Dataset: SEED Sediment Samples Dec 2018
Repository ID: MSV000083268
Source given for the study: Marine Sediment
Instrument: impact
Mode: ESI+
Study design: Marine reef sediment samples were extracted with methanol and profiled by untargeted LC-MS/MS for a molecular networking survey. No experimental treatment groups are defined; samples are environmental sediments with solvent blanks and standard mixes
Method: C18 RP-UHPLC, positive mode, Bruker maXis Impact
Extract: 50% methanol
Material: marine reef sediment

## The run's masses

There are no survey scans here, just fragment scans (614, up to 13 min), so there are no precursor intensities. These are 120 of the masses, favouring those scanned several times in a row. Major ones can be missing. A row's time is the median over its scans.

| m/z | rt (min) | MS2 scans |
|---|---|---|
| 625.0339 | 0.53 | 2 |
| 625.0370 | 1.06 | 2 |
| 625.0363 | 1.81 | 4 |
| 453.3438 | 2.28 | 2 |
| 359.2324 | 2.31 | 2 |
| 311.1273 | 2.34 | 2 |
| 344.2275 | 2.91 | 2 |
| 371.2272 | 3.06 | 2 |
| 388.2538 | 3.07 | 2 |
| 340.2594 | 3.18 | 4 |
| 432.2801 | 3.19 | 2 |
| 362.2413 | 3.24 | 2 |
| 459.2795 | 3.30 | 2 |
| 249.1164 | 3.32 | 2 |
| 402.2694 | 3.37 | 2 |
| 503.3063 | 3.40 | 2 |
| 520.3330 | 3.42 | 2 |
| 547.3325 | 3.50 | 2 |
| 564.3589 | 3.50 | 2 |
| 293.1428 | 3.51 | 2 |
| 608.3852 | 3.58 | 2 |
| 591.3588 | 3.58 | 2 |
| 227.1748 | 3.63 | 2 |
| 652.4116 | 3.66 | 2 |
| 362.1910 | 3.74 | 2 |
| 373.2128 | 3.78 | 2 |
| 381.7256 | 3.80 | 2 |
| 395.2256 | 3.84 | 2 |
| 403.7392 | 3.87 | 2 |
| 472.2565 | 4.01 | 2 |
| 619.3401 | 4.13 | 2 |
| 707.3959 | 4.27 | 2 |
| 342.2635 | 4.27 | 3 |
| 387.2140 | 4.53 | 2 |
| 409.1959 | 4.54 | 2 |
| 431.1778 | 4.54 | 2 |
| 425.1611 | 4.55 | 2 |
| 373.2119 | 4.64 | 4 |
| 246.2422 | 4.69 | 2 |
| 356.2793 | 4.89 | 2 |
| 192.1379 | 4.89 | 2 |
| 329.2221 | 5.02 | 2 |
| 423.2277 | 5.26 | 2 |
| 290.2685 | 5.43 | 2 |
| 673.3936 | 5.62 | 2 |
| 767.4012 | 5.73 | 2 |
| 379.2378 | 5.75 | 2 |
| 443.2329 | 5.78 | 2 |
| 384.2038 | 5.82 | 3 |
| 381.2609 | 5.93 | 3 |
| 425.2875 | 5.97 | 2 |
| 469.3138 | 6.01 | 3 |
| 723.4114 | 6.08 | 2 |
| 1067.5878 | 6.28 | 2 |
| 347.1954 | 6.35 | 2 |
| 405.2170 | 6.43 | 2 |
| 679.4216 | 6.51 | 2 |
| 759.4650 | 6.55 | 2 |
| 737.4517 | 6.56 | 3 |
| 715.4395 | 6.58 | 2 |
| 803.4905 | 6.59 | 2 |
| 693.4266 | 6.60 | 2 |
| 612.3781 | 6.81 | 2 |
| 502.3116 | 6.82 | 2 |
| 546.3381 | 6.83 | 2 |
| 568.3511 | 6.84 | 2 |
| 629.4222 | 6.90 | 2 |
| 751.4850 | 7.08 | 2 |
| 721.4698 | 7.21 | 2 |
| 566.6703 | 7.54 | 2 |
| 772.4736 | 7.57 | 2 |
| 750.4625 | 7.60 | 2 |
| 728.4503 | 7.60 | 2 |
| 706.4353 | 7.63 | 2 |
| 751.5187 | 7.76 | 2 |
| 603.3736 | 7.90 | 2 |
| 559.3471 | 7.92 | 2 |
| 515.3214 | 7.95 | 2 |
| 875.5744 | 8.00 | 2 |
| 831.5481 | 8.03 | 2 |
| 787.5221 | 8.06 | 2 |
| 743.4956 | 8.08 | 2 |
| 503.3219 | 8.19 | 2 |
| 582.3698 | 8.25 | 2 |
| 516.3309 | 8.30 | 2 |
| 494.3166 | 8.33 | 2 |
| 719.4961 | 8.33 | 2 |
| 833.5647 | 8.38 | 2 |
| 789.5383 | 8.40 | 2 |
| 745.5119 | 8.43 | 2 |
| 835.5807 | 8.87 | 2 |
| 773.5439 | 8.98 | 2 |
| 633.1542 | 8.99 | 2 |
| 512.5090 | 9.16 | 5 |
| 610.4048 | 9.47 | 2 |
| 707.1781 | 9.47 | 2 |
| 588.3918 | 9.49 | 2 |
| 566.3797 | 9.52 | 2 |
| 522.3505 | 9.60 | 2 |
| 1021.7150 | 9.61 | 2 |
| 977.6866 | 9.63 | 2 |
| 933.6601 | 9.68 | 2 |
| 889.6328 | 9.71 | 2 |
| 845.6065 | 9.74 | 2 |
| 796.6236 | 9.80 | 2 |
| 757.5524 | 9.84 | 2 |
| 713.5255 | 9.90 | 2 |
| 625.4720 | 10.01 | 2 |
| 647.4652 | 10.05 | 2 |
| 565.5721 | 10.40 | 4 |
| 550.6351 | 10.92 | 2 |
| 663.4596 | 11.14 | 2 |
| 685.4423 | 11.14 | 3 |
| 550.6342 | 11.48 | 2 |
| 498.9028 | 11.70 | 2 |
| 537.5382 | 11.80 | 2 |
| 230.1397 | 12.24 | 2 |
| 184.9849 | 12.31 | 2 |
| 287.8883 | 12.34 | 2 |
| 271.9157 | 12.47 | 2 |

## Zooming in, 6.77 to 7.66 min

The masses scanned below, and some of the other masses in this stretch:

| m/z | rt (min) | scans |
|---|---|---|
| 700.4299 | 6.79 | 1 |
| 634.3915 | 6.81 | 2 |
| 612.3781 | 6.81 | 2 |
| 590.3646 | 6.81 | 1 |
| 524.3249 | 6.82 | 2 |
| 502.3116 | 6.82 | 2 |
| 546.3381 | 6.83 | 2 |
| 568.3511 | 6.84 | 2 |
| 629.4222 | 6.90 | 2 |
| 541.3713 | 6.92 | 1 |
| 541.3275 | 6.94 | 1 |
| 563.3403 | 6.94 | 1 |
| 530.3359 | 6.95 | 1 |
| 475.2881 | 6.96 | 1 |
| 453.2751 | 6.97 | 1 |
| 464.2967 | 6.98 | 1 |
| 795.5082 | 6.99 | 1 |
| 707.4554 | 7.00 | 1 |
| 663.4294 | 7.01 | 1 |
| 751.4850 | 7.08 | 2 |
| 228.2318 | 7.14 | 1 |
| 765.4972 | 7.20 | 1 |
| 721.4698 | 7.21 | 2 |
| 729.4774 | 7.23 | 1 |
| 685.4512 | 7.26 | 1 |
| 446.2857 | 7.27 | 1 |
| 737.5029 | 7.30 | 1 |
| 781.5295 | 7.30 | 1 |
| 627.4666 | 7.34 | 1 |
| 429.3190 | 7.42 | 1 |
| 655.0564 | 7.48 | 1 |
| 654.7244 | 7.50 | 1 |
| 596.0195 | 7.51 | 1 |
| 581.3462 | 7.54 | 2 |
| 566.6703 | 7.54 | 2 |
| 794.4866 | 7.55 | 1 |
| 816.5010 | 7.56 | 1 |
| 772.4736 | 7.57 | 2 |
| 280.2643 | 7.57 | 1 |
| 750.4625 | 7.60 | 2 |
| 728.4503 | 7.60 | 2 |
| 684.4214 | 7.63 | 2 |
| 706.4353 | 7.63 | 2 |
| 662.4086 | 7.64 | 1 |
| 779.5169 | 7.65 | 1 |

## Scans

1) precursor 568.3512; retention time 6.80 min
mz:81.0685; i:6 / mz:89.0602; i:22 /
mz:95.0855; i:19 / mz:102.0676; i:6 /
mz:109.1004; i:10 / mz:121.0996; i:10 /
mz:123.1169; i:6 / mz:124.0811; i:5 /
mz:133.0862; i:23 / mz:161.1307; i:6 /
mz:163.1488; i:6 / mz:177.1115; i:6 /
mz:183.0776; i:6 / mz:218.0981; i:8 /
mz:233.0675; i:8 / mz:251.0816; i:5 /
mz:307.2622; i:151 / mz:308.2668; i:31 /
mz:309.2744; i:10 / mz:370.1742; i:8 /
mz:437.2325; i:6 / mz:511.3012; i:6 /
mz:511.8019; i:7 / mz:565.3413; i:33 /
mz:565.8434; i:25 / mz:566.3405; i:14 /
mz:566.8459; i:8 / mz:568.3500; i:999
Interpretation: Small ions: 109.1004 C8H13+, 95.0855 C7H11+.

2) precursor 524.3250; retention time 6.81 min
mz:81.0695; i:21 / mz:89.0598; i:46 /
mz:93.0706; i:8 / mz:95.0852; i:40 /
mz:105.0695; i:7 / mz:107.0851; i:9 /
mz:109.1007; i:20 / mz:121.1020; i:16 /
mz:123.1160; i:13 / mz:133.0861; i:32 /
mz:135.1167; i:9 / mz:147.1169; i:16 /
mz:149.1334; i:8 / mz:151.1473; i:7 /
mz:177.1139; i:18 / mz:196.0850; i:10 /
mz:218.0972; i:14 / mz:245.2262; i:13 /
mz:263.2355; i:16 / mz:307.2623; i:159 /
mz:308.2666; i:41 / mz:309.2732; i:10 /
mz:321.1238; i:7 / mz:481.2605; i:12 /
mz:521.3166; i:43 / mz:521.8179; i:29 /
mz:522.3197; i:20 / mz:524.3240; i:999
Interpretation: Small ions: 147.1169 C11H15+, 135.1167 C10H15+, 123.1160 C9H15+, 109.1007 C8H13+, 107.0851 C8H11+, 95.0852 C7H11+, 89.0598 C4H9O2+, 81.0695 C6H9+. Commonly read as 89.0598 (polyethylene glycol unit), though other structures fit.

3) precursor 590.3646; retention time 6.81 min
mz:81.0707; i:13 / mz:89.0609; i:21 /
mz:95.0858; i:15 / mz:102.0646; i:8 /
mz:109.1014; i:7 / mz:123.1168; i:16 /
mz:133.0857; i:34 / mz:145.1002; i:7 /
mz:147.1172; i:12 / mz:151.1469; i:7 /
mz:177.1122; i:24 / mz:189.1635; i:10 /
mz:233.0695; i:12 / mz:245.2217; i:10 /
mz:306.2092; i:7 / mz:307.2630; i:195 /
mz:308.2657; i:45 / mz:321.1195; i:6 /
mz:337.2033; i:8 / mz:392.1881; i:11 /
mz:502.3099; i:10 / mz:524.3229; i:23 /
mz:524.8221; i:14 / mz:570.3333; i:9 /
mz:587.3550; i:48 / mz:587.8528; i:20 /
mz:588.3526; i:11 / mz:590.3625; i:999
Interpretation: Small ions: 123.1168 C9H15+, 95.0858 C7H11+.

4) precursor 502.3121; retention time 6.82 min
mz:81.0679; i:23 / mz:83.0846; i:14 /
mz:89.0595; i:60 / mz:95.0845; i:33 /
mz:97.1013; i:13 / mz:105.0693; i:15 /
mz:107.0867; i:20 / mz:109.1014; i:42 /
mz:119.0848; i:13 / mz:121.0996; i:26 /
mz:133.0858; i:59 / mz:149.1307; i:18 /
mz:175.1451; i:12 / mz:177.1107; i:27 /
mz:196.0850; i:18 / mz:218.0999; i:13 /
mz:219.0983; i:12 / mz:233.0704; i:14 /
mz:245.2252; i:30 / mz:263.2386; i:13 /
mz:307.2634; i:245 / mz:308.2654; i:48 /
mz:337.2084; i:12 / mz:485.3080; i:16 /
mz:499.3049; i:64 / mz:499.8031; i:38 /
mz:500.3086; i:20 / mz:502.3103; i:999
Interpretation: Small ions: 119.0848 C9H11+, 109.1014 C8H13+, 105.0693 C8H9+, 97.1013 C7H13+, 89.0595 C4H9O2+. Commonly read as 89.0595 (polyethylene glycol unit), though other structures fit.

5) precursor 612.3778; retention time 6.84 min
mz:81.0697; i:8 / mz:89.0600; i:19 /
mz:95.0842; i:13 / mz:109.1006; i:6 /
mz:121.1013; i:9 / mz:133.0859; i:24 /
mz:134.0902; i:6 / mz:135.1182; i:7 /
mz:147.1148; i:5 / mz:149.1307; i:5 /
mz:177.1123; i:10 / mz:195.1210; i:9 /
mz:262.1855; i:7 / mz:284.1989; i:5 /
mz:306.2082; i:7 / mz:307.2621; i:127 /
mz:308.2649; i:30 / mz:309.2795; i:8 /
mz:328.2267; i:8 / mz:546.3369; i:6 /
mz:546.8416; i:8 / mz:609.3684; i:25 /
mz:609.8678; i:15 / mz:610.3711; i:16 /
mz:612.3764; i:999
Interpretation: Small ions: 121.1013 C9H13+, 89.0600 C4H9O2+, 81.0697 C6H9+. Commonly read as 89.0600 (polyethylene glycol unit), though other structures fit.

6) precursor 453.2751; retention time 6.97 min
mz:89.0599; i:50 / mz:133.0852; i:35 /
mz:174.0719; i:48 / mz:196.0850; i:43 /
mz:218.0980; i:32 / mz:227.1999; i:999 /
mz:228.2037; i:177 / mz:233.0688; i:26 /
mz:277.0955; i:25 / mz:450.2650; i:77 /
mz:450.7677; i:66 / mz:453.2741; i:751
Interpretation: Tentatively Repaglinide, CCOc1cc(CC(=O)NC(CC(C)C)c2ccccc2N2CCCCC2)ccc1C(=O)O (C27H36N2O4, [M+H]+). This scan alone may not settle the call.
Ranked candidates for C27H36N2O4 [M+H]+: Repaglinide, CCOc1cc(CC(=O)NC(CC(C)C)c2ccccc2N2CCCCC2)ccc1C(=O)O 56% | other 44%
Peak assignments: 227.1999: C14H27O2+

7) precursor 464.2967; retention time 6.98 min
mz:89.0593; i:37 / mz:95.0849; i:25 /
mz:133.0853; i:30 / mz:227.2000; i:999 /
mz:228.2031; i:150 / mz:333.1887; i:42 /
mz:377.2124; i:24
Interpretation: Candidate ion formulas, none certain: C21H42N3O8+ 0.13.

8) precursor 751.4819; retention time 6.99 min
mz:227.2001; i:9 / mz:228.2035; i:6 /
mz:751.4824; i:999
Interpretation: Tentatively CCCCCCCCCCCC(=O)OCCOCCOCCOCCOCCOCCOCCOCCOCCOCCOCCOCCO or a related isomer (C36H72O14, [M+Na]+).
Peak assignments: 227.2001: C14H27O2+ | 751.4824: C36H72NaO14+ precursor

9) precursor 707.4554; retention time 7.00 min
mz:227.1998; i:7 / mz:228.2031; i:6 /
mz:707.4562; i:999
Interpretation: [M+Na]+ of C34H68O13; probably CCCCCCCCCCCC(=O)OCCOCCOCCOCCOCCOCCOCCOCCOCCOCCOCCO or a near isomer.
Peak assignments: 227.1998: C14H27O2+ | 707.4562: C34H68NaO13+ precursor

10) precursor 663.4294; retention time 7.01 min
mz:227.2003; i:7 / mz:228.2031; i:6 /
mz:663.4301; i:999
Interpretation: [M+Na]+ of C32H64O12; probably CCCCCCCCCCCC(=O)OCCOCCOCCOCCOCCOCCOCCOCCOCCOCCO or a near isomer.
Peak assignments: 227.2003: C14H27O2+ | 663.4301: C32H64NaO12+ precursor

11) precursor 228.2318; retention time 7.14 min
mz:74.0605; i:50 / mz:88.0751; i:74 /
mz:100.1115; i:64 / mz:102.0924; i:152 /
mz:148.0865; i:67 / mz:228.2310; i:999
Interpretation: Composition C14H30NO+; not identified further.

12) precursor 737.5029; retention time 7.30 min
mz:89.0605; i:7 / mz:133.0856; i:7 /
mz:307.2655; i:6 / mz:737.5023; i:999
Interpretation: Tentative composition C36H74NaO13+.

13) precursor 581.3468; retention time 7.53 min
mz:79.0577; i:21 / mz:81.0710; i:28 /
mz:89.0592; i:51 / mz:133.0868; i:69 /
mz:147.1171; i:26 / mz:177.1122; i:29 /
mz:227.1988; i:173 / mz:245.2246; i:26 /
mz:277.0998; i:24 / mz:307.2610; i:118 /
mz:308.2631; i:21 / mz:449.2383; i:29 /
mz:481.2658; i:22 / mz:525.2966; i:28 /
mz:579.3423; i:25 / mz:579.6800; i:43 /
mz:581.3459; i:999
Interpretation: Tentative composition C33H50NaO7+. This scan alone may not settle the call.

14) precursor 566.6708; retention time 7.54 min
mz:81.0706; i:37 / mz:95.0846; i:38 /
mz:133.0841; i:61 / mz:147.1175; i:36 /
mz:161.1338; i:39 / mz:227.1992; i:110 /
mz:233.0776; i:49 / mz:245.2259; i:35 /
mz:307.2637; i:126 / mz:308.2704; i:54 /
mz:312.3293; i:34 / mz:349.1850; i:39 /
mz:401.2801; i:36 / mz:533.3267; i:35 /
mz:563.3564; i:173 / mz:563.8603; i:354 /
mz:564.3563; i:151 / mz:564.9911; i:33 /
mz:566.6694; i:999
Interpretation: Reads as inorganic or metal-containing ion. This scan alone may not settle the call.

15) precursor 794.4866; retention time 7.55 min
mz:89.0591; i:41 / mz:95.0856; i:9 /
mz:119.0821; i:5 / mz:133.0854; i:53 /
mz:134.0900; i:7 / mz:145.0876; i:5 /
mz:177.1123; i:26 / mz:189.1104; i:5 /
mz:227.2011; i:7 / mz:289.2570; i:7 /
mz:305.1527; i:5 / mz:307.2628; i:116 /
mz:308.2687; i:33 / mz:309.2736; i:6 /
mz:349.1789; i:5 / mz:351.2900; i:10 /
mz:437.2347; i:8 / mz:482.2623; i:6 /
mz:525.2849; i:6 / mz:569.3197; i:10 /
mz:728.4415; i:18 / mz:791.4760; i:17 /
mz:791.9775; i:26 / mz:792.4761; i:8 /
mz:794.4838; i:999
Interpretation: Small ions: 95.0856 C7H11+, 89.0591 C4H9O2+. Commonly read as 89.0591 (polyethylene glycol unit), though other structures fit.

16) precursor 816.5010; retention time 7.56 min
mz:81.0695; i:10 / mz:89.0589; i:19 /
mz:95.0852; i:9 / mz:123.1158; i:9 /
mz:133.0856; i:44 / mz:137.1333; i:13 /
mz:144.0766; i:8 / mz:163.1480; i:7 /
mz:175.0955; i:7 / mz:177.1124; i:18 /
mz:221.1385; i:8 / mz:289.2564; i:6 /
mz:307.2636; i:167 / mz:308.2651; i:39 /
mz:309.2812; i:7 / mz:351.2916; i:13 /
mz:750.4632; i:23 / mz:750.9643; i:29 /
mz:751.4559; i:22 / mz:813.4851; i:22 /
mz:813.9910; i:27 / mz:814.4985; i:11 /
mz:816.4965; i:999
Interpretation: Small ions: 95.0852 C7H11+, 89.0589 C4H9O2+, 81.0695 C6H9+.

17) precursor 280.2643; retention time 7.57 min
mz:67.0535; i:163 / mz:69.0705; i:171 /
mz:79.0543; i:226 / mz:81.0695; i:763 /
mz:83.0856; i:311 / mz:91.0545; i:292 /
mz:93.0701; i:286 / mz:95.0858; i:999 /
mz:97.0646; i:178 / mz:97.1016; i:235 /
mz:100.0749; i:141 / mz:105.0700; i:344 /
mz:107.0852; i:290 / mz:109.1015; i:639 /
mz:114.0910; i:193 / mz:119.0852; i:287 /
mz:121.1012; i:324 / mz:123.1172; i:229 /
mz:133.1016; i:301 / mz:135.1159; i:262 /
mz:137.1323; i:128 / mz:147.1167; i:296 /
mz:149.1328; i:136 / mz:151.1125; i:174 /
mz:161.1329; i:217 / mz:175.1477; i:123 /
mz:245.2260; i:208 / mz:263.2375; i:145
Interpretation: Tentatively the lipid FA 18:2 amide (C18H33NO, [M+H]+).
Peak assignments: 67.0535: C5H7+ | 69.0705: C5H9+ | 79.0543: C6H7+ | 81.0695: C6H9+ (loss of C12H25NO) | 83.0856: C6H11+ (loss of C12H23NO) | 91.0545: C7H7+ | 93.0701: C7H9+ (loss of C11H25NO) | 95.0858: C7H11+ (loss of C11H23NO) | 97.0646: C6H9O+ (loss of C12H25N) | 97.1016: C7H13+ (loss of C11H21NO) | 100.0749: C5H10NO+ (loss of C13H24) | 105.0700: C8H9+ | 107.0852: C8H11+ (loss of C10H23NO) | 109.1015: C8H13+ (loss of C10H21NO) | 114.0910: C6H12NO+ (loss of C12H22) | 119.0852: C9H11+ | 121.1012: C9H13+ (loss of C9H21NO) | 123.1172: C9H15+ (loss of C9H19NO) | 135.1159: C10H15+ (loss of C8H19NO) | 137.1323: C10H17+ (loss of C8H17NO) | 147.1167: C11H15+ | 149.1328: C11H17+ (loss of C7H17NO) | 245.2260: C18H29+ (loss of H2O + NH3)

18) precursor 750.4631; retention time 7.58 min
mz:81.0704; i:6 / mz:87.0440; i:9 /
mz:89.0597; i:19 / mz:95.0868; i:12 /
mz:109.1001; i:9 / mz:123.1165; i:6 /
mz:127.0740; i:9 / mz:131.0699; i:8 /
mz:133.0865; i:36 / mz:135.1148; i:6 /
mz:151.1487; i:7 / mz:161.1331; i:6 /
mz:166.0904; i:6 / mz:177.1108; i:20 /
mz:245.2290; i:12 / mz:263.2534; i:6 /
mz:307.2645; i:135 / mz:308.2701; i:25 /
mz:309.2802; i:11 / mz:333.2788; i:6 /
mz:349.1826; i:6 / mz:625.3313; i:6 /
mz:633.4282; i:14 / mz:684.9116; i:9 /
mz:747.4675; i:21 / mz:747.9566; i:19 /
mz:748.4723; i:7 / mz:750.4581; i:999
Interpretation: Small ions: 131.0699 C6H11O3+, 89.0597 C4H9O2+, 87.0440 C4H7O2+.

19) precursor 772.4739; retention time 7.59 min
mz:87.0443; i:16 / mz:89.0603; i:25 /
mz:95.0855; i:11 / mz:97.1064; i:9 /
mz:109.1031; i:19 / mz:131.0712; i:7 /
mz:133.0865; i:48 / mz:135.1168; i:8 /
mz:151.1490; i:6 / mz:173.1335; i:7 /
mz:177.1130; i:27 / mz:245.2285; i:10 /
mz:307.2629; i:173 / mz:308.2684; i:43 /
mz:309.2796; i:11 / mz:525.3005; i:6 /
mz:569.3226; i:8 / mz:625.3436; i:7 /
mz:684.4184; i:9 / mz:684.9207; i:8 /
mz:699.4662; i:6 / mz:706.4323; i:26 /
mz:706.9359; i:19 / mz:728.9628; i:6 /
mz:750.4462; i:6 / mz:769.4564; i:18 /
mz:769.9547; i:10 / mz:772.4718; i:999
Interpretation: Small ions: 95.0855 C7H11+, 87.0443 C4H7O2+.

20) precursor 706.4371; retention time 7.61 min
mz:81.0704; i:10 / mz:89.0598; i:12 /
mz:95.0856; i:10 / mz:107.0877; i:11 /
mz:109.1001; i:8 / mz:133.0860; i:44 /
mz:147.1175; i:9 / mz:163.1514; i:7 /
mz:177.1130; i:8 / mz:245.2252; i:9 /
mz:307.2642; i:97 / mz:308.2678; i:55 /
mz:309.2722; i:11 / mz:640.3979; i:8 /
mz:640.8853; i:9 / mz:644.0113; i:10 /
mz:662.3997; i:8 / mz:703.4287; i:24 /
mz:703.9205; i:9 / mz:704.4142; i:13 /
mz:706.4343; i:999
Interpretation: Small ions: 95.0856 C7H11+, 89.0598 C4H9O2+.

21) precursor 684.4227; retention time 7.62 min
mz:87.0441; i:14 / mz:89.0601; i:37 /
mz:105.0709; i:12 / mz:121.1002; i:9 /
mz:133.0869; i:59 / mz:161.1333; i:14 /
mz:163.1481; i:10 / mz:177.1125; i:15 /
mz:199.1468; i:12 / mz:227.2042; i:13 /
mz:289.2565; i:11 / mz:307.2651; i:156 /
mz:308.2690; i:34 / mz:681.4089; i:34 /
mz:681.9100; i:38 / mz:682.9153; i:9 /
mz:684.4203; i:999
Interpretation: Small ions: 163.1481 C12H19+, 121.1002 C9H13+, 87.0441 C4H7O2+.

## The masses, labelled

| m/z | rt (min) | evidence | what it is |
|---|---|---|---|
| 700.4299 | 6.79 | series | likely an ethoxylated polymer, in a series with steps of C2H4O |
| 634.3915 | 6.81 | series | likely an ethoxylated polymer, in a series with steps of C2H4O |
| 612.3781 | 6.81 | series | likely an ethoxylated polymer, in a series with steps of C2H4O |
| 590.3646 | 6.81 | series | likely an ethoxylated polymer, in a series with steps of C2H4O |
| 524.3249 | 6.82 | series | likely an ethoxylated polymer, in a series with steps of C2H4O |
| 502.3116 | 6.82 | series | likely an ethoxylated polymer, in a series with steps of C2H4O |
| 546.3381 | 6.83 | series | likely an ethoxylated polymer, in a series with steps of C2H4O |
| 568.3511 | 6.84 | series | likely an ethoxylated polymer, in a series with steps of C2H4O |
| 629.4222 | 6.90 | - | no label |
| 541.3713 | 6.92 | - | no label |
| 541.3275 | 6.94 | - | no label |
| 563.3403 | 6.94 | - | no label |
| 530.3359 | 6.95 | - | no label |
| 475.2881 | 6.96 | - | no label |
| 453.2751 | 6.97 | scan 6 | tentatively Repaglinide, C27H36N2O4 [M+H]+ |
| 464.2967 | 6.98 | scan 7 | no label |
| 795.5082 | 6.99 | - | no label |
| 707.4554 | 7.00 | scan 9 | likely CCCCCCCCCCCC(=O)OCCOCCOCCOCCOCCOCCOCCOCCOCCOCCOCCO or an isomer, C34H68O13 [M+Na]+, usually a lab contaminant |
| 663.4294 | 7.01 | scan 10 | likely CCCCCCCCCCCC(=O)OCCOCCOCCOCCOCCOCCOCCOCCOCCOCCO or an isomer, C32H64O12 [M+Na]+, usually a lab contaminant |
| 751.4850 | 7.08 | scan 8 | tentatively CCCCCCCCCCCC(=O)OCCOCCOCCOCCOCCOCCOCCOCCOCCOCCOCCOCCO or an isomer, C36H72O14 [M+Na]+, usually a lab contaminant |
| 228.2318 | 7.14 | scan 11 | probably C14H30NO+ |
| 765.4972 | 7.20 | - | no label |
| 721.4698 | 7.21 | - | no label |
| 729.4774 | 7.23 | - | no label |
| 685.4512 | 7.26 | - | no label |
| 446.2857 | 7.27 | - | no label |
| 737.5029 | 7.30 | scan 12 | tentatively C36H74NaO13+ |
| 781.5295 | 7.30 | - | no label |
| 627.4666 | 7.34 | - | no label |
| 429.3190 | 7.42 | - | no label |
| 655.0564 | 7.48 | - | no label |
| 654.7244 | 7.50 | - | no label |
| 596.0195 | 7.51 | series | likely an ethoxylated polymer, in a series with steps of C2H4O |
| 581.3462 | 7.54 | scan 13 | tentatively C33H50NaO7+, in a PEG-type series, so probably a contaminant |
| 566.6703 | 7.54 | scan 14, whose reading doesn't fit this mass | likely an ethoxylated polymer, in a series with steps of C2H4O |
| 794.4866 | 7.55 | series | likely an ethoxylated polymer, in a series with steps of C2H4O |
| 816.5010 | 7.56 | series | likely an ethoxylated polymer, in a series with steps of C2H4O |
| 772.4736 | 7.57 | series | likely an ethoxylated polymer, in a series with steps of C2H4O |
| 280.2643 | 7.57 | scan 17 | tentatively FA 18:2 amide, C18H33NO [M+H]+ |
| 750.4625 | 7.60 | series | likely an ethoxylated polymer, in a series with steps of C2H4O |
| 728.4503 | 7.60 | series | likely an ethoxylated polymer, in a series with steps of C2H4O |
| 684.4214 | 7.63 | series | likely an ethoxylated polymer, in a series with steps of C2H4O |
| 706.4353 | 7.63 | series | likely an ethoxylated polymer, in a series with steps of C2H4O |
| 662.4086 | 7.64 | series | likely an ethoxylated polymer, in a series with steps of C2H4O |
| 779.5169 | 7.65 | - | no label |